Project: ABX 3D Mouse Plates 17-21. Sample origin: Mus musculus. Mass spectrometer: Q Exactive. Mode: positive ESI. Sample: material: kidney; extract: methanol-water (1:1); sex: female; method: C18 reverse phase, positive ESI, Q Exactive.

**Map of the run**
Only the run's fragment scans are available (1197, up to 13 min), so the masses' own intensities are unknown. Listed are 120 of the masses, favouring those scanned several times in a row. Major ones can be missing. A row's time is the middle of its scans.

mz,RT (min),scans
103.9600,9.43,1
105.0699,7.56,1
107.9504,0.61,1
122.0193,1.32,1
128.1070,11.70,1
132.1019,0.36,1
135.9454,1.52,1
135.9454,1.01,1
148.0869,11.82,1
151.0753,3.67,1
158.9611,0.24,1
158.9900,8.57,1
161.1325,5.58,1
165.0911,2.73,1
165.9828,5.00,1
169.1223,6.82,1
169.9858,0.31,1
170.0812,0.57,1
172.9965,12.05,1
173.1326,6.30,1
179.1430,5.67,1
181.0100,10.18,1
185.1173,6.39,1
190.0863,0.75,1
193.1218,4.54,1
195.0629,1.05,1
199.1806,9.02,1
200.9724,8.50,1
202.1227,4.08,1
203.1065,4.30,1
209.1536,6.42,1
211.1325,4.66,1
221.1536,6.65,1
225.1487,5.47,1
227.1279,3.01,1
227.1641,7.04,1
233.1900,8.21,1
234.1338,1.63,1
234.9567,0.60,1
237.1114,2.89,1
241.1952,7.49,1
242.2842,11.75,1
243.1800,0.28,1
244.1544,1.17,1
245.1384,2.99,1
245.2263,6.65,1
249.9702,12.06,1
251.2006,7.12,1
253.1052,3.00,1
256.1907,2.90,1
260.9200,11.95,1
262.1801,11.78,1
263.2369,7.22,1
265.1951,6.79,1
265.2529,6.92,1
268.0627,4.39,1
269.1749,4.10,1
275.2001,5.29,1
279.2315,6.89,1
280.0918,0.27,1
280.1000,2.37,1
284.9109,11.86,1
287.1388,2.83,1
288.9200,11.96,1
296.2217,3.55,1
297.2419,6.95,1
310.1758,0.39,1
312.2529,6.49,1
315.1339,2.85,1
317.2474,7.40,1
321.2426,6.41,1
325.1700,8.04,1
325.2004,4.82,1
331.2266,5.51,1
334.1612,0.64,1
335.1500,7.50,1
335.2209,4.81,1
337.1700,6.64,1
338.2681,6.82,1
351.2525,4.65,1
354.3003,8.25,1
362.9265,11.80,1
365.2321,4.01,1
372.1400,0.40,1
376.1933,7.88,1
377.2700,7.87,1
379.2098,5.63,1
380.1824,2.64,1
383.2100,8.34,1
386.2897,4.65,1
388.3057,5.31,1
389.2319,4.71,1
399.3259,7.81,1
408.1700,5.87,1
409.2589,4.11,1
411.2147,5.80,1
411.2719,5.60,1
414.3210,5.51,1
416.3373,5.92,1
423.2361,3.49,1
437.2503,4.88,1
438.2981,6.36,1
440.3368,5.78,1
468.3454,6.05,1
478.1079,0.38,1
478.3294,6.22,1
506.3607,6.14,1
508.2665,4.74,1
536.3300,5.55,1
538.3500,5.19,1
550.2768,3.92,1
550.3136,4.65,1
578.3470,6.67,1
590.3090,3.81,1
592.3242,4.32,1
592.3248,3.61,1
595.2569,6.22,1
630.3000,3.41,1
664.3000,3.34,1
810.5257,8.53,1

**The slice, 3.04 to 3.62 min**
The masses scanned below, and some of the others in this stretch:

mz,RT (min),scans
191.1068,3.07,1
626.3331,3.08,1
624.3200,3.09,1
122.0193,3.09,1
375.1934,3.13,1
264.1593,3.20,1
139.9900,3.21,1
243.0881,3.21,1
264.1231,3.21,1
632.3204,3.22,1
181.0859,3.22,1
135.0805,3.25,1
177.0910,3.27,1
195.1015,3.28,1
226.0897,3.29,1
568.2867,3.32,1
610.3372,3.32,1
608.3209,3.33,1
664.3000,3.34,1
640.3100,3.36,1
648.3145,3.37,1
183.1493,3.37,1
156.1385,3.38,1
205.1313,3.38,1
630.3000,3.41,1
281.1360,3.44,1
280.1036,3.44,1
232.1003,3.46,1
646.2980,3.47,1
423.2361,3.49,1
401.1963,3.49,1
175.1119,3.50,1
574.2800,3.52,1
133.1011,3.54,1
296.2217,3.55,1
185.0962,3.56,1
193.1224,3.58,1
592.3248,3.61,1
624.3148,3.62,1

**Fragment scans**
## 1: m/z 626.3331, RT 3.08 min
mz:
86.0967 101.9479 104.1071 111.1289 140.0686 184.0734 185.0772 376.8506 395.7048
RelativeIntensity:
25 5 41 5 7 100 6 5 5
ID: Ion C28H53NO12P+, likely [M+H]+ of C28H52NO12P; structure open.
Assigned peaks: 86.0967 = C5H12N+; 104.1071 = C5H14NO+; 184.0734 = C5H15NO4P+

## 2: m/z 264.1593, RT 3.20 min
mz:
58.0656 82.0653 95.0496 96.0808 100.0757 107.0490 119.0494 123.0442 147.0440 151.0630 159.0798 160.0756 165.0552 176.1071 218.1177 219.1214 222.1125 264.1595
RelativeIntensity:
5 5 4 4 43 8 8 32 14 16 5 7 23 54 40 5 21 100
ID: Ion formula C15H22NO3+; adduct and structure open.
Assigned peaks: 58.0656 = C3H8N+; 82.0653 = C5H8N+; 95.0496 = C6H7O+; 96.0808 = C6H10N+; 100.0757 = C5H10NO+; 107.0490 = C7H7O+; 119.0494 = C8H7O+; 123.0442 = C7H7O2+; 147.0440 = C9H7O2+; 151.0630 = C8H9NO2+•; 159.0798 = C11H11O+; 160.0756 = C10H10NO+; 165.0552 = C9H9O3+ loss of C6H13N; 176.1071 = C11H14NO+ loss of C4H8O2; 218.1177 = C13H16NO2+ loss of C2H6O; 222.1125 = C12H16NO3+ loss of C3H6; 264.1595 = C15H22NO3+ (precursor)

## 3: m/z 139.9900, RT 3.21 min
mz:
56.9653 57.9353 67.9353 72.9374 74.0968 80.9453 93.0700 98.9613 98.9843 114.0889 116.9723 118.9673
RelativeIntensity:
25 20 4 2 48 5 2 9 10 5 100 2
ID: Reads as inorganic or metal-containing ion.

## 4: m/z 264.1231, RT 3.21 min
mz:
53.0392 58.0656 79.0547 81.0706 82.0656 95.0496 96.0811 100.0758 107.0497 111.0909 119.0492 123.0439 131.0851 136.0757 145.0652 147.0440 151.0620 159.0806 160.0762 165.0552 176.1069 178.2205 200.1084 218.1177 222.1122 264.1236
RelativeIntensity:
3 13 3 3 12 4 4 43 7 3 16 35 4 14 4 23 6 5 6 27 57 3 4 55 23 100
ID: Ion C14H18NO4+, likely [M+H]+ of C14H17NO4; structure open. Class: Carboxylic acids and derivatives.
Ranked candidates for C14H17NO4 [M+H]+: CC(=O)C=C(C)NC(Cc1ccc(O)cc1)C(=O)O (in silico) 11%; something else 89%
Assigned peaks: 53.0392 = C4H5+; 58.0656 = C3H8N+; 79.0547 = C6H7+; 81.0706 = C6H9+; 82.0656 = C5H8N+; 95.0496 = C6H7O+; 96.0811 = C6H10N+; 100.0758 = C5H10NO+; 107.0497 = C7H7O+; 119.0492 = C8H7O+; 123.0439 = C7H7O2+; 131.0851 = C10H11+; 136.0757 = C8H10NO+; 145.0652 = C10H9O+; 147.0440 = C9H7O2+; 159.0806 = C11H11O+; 160.0762 = C10H10NO+; 165.0552 = C9H9O3+ loss of C5H9NO; 176.1069 = C11H14NO+ loss of C3H4O3; 218.1177 = C13H16NO2+ loss of CH2O2; 222.1122 = C12H16NO3+ loss of C2H2O; 264.1236 = C14H18NO4+ (precursor)

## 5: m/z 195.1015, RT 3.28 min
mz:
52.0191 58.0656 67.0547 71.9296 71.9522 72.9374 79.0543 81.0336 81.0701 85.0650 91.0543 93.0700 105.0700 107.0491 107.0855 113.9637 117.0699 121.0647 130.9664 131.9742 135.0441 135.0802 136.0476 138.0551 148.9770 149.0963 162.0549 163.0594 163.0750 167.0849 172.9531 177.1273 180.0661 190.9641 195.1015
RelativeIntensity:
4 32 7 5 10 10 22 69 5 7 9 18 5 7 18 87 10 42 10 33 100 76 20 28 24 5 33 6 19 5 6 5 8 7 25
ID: Ion formula C11H15O3+; adduct and structure open.
Assigned peaks: 67.0547 = C5H7+; 79.0543 = C6H7+; 81.0336 = C5H5O+; 81.0701 = C6H9+; 85.0650 = C5H9O+; 91.0543 = C7H7+; 93.0700 = C7H9+; 105.0700 = C8H9+ loss of C3H6O3; 107.0491 = C7H7O+ loss of C4H8O2; 107.0855 = C8H11+ loss of C3H4O3; 117.0699 = C9H9+ loss of C2H6O3; 121.0647 = C8H9O+ loss of C3H6O2; 135.0441 = C8H7O2+ loss of C3H8O; 135.0802 = C9H11O+ loss of C2H4O2; 149.0963 = C10H13O+ loss of CH2O2; 163.0750 = C10H11O2+ loss of CH4O; 195.1015 = C11H15O3+ (precursor)

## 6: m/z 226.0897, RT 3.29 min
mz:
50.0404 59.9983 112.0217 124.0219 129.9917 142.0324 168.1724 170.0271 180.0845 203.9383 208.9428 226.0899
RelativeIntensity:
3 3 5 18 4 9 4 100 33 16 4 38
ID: Ion formula probably C11H16NO2S+.
Assigned peaks: 112.0217 = C5H6NS+; 124.0219 = C6H6NS+; 142.0324 = C6H8NOS+ loss of C5H8O; 170.0271 = C7H8NO2S+ loss of C4H8; 180.0845 = C10H14NS+ loss of CH2O2; 226.0899 = C11H16NO2S+ (precursor)

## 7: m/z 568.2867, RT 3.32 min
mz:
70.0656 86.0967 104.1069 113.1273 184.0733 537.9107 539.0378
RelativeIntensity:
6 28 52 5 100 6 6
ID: Low-mass fragments fit 104.1069 C5H14NO+, 86.0967 C5H12N+, 70.0656 C4H8N+. Possible markers: 104.1069 (choline). Formula candidates: C27H42N3O10+ 0.21. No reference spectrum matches.

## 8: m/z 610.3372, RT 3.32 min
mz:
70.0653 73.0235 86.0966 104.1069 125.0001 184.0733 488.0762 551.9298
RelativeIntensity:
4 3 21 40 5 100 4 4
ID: Ion C28H53NO11P+, likely [M+H]+ of C28H52NO11P; structure open.
Ranked candidates for C28H52NO11P [M+H]+: CCCCCC(O)C=CC1OC(O)CC(O)C1CC=CCCCC(=O)OC(CO)COP(=O)([O-])OCC[N+](C)(C)C (in silico) 20%; something else 80%
Assigned peaks: 86.0966 = C5H12N+; 104.1069 = C5H14NO+; 125.0001 = C2H6O4P+; 184.0733 = C5H15NO4P+

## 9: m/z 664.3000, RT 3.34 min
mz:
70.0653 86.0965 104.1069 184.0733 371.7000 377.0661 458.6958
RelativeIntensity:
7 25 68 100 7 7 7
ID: Low-mass fragments fit 104.1069 C5H14NO+, 86.0965 C5H12N+, 70.0653 C4H8N+. Possible markers: 104.1069 (choline). No formula scored well. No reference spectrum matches.

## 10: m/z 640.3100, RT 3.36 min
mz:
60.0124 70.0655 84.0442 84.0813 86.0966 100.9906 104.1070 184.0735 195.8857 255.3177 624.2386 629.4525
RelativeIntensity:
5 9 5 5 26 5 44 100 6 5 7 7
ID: Low-mass fragments fit 104.1070 C5H14NO+, 86.0966 C5H12N+, 84.0813 C5H10N+, 70.0655 C4H8N+. Possible markers: 104.1070 (choline). No formula scored well. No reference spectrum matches.

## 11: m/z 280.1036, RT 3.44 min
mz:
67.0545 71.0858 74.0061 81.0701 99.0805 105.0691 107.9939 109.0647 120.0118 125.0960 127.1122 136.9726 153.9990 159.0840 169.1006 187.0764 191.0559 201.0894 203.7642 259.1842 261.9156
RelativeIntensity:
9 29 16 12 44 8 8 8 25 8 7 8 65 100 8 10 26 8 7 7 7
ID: Ion C11H22NO3S2+, likely [M+H]+ of C11H21NO3S2; structure open. Class: Carboxylic acids and derivatives.
Ranked candidates for C11H21NO3S2 [M+H]+: CCCCCC(=O)CCSSCC(N)C(=O)O (in silico) 22%; something else 78%
Assigned peaks: 67.0545 = C5H7+; 71.0858 = C5H11+; 74.0061 = C2H4NS+; 81.0701 = C6H9+; 99.0805 = C6H11O+; 105.0691 = C8H9+; 107.9939 = C2H6NS2+; 109.0647 = C7H9O+; 120.0118 = C3H6NO2S+; 125.0960 = C8H13O+; 127.1122 = C8H15O+; 136.9726 = C3H5O2S2+; 153.9990 = C3H8NO2S2+; 159.0840 = C8H15OS+; 191.0559 = C8H15OS2+ loss of C3H7NO2

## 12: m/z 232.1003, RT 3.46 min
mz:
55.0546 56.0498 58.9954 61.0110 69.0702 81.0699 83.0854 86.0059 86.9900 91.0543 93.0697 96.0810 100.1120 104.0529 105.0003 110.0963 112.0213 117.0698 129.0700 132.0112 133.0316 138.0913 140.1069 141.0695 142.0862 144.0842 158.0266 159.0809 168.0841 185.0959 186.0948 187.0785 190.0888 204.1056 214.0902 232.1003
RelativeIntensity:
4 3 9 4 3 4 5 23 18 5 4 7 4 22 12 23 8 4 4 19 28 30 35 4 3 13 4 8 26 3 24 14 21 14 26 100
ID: Ion formula probably C10H18NO3S+.
Ranked candidates for C10H17NO3S [M+H]+: CCCCCC(=O)C1NC(C(=O)O)CS1 (in silico) 17%; something else 83%
Assigned peaks: 55.0546 = C4H7+; 56.0498 = C3H6N+; 58.9954 = C2H3S+; 61.0110 = C2H5S+; 69.0702 = C5H9+; 81.0699 = C6H9+; 83.0854 = C6H11+; 86.0059 = C3H4NS+; 86.9900 = C3H3OS+; 91.0543 = C7H7+; 93.0697 = C7H9+; 96.0810 = C6H10N+; 100.1120 = C6H14N+; 104.0529 = C4H10NS+; 105.0003 = C3H5O2S+; 110.0963 = C7H12N+; 112.0213 = C5H6NS+; 117.0698 = C9H9+; 129.0700 = C10H9+; 132.0112 = C4H6NO2S+; 133.0316 = C5H9O2S+ loss of C5H9NO; 138.0913 = C8H12NO+ loss of C2H6O2S; 140.1069 = C8H14NO+ loss of C2H4O2S; 142.0862 = C7H12NO2+ loss of C3H6OS; 144.0842 = C7H14NS+ loss of C3H4O3; 158.0266 = C6H8NO2S+ loss of C4H10O; 168.0841 = C9H14NS+ loss of CH2O2 + H2O; 186.0948 = C9H16NOS+ loss of CH2O2; 187.0785 = C9H15O2S+ loss of CH3NO; 190.0888 = C8H16NO2S+ loss of C2H2O; 204.1056 = C9H18NO2S+ loss of CO; 214.0902 = C10H16NO2S+ loss of H2O; 232.1003 = C10H18NO3S+ (precursor)

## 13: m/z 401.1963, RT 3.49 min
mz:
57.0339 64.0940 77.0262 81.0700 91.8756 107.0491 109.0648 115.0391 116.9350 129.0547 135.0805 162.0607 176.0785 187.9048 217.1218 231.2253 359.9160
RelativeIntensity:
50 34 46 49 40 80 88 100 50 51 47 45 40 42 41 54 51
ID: Tentatively Enprostil, COC(=O)CCC=C=CCC1C(=O)CC(O)C1C=CC(O)COc1ccccc1 (C23H28O6, [M+H]+).
Ranked candidates for C23H28O6 [M+H]+: Enprostil, COC(=O)CCC=C=CCC1C(=O)CC(O)C1C=CC(O)COc1ccccc1 52%; something else 48%
Assigned peaks: 57.0339 = C3H5O+; 81.0700 = C6H9+; 107.0491 = C7H7O+; 109.0648 = C7H9O+; 115.0391 = C5H7O3+; 129.0547 = C6H9O3+; 135.0805 = C9H11O+; 217.1218 = C14H17O2+

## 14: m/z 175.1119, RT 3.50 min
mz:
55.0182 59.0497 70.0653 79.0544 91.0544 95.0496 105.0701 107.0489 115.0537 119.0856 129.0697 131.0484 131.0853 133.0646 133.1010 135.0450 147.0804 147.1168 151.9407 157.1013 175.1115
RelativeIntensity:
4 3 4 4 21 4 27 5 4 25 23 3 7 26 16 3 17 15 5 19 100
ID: Precursor loses H2O to 157.1013, C2H4 to 147.0804, C3H6 to 133.0646, C2H6O to 129.0697. Low-mass fragments fit 157.1013 C12H13+, 147.1168 C11H15+, 133.1010 C10H13+, 131.0853 C10H11+, 129.0697 C10H9+, 119.0856 C9H11+, 115.0537 C9H7+, 107.0489 C7H7O+, 105.0701 C8H9+, 95.0496 C6H7O+, 91.0544 C7H7+, 79.0544 C6H7+, 59.0497 C3H7O+, 55.0182 C3H3O+. Possible markers: 91.0544 (benzyl or tropylium). No formula scored well. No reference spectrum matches.

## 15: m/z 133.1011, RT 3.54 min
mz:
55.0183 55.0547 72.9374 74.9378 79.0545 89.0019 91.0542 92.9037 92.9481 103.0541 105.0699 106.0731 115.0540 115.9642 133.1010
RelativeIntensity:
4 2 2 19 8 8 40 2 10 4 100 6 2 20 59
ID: Ion formula C10H13+; adduct and structure open. May be an in-source fragment.
Assigned peaks: 79.0545 = C6H7+ loss of C4H6; 91.0542 = C7H7+ loss of C3H6; 103.0541 = C8H7+ loss of C2H6; 105.0699 = C8H9+ loss of C2H4; 133.1010 = C10H13+ (precursor)

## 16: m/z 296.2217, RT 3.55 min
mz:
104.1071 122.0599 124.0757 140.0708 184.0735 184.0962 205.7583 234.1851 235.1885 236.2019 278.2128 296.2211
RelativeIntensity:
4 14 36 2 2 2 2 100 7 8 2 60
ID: Ion formula probably C17H30NO3+.
Assigned peaks: 122.0599 = C7H8NO+; 124.0757 = C7H10NO+; 234.1851 = C15H24NO+ loss of C2H6O2; 236.2019 = C15H26NO+ loss of C2H4O2; 296.2211 = C17H30NO3+ (precursor)

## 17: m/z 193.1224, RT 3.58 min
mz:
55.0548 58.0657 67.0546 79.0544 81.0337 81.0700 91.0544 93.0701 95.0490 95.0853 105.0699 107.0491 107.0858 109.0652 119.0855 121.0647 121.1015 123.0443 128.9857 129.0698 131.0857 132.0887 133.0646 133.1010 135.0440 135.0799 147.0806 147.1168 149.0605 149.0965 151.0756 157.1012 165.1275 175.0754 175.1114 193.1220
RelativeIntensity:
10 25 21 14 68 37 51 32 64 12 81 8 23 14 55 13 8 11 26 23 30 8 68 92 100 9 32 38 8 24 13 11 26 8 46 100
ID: Ion formula C12H17O2+; adduct and structure open.
Ranked candidates for C12H18O3 [M+H-H2O]+: 2-furan-octanoic acid, O=C(O)CCCCCCCc1ccco1 46%; Jasmonic acid, CCC=CCC1C(=O)CCC1CC(=O)O 5%; something else 49%
Assigned peaks: 55.0548 = C4H7+; 67.0546 = C5H7+; 79.0544 = C6H7+; 81.0337 = C5H5O+; 81.0700 = C6H9+; 91.0544 = C7H7+; 93.0701 = C7H9+; 95.0490 = C6H7O+ loss of C6H10O; 95.0853 = C7H11+ loss of C5H6O2; 105.0699 = C8H9+ loss of C4H8O2; 107.0491 = C7H7O+ loss of C5H10O; 107.0858 = C8H11+ loss of C4H6O2; 109.0652 = C7H9O+ loss of C5H8O; 119.0855 = C9H11+ loss of C3H6O2; 121.0647 = C8H9O+ loss of C4H8O; 121.1015 = C9H13+ loss of C3H4O2; 123.0443 = C7H7O2+ loss of C5H10; 129.0698 = C10H9+; 131.0857 = C10H11+ loss of C2H6O2; 133.0646 = C9H9O+ loss of C3H8O; 133.1010 = C10H13+ loss of C2H4O2; 135.0440 = C8H7O2+ loss of C4H10; 135.0799 = C9H11O+ loss of C3H6O; 147.0806 = C10H11O+ loss of C2H6O; 147.1168 = C11H15+ loss of CH2O2; 149.0605 = C9H9O2+ loss of C3H8; 149.0965 = C10H13O+ loss of C2H4O; 151.0756 = C9H11O2+ loss of C3H6; 157.1012 = C12H13+ loss of 2 H2O; 165.1275 = C11H17O+ loss of CO; 175.1114 = C12H15O+ loss of H2O; 193.1220 = C12H17O2+ (precursor)

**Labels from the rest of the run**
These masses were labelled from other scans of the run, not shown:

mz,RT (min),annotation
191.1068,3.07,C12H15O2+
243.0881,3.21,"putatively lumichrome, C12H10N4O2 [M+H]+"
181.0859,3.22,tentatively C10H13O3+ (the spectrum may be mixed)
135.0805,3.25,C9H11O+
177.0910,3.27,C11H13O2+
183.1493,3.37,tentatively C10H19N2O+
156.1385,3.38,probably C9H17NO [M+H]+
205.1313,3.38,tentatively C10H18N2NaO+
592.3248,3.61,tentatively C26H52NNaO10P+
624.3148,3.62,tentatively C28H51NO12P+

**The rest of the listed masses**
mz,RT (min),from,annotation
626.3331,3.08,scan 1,probably C28H52NO12P [M+H]+
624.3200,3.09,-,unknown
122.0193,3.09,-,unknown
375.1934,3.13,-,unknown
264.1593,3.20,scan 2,C15H22NO3+
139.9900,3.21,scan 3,probably an inorganic or metal-containing ion
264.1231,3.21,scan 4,probably C14H17NO4 [M+H]+
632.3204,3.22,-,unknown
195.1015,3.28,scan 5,C11H15O3+
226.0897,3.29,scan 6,tentatively C11H16NO2S+
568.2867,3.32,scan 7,unknown
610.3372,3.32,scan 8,probably C28H52NO11P [M+H]+
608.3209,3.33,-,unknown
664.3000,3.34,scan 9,unknown
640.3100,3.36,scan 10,unknown
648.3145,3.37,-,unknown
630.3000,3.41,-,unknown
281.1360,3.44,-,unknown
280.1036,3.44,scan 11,probably C11H21NO3S2 [M+H]+
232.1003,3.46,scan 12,tentatively C10H18NO3S+
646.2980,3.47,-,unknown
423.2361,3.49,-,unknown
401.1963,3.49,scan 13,"tentatively Enprostil, C23H28O6 [M+H]+"
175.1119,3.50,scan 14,unknown
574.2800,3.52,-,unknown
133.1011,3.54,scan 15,probably C10H13+
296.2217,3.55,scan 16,tentatively C17H30NO3+
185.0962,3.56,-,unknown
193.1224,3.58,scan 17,C12H17O2+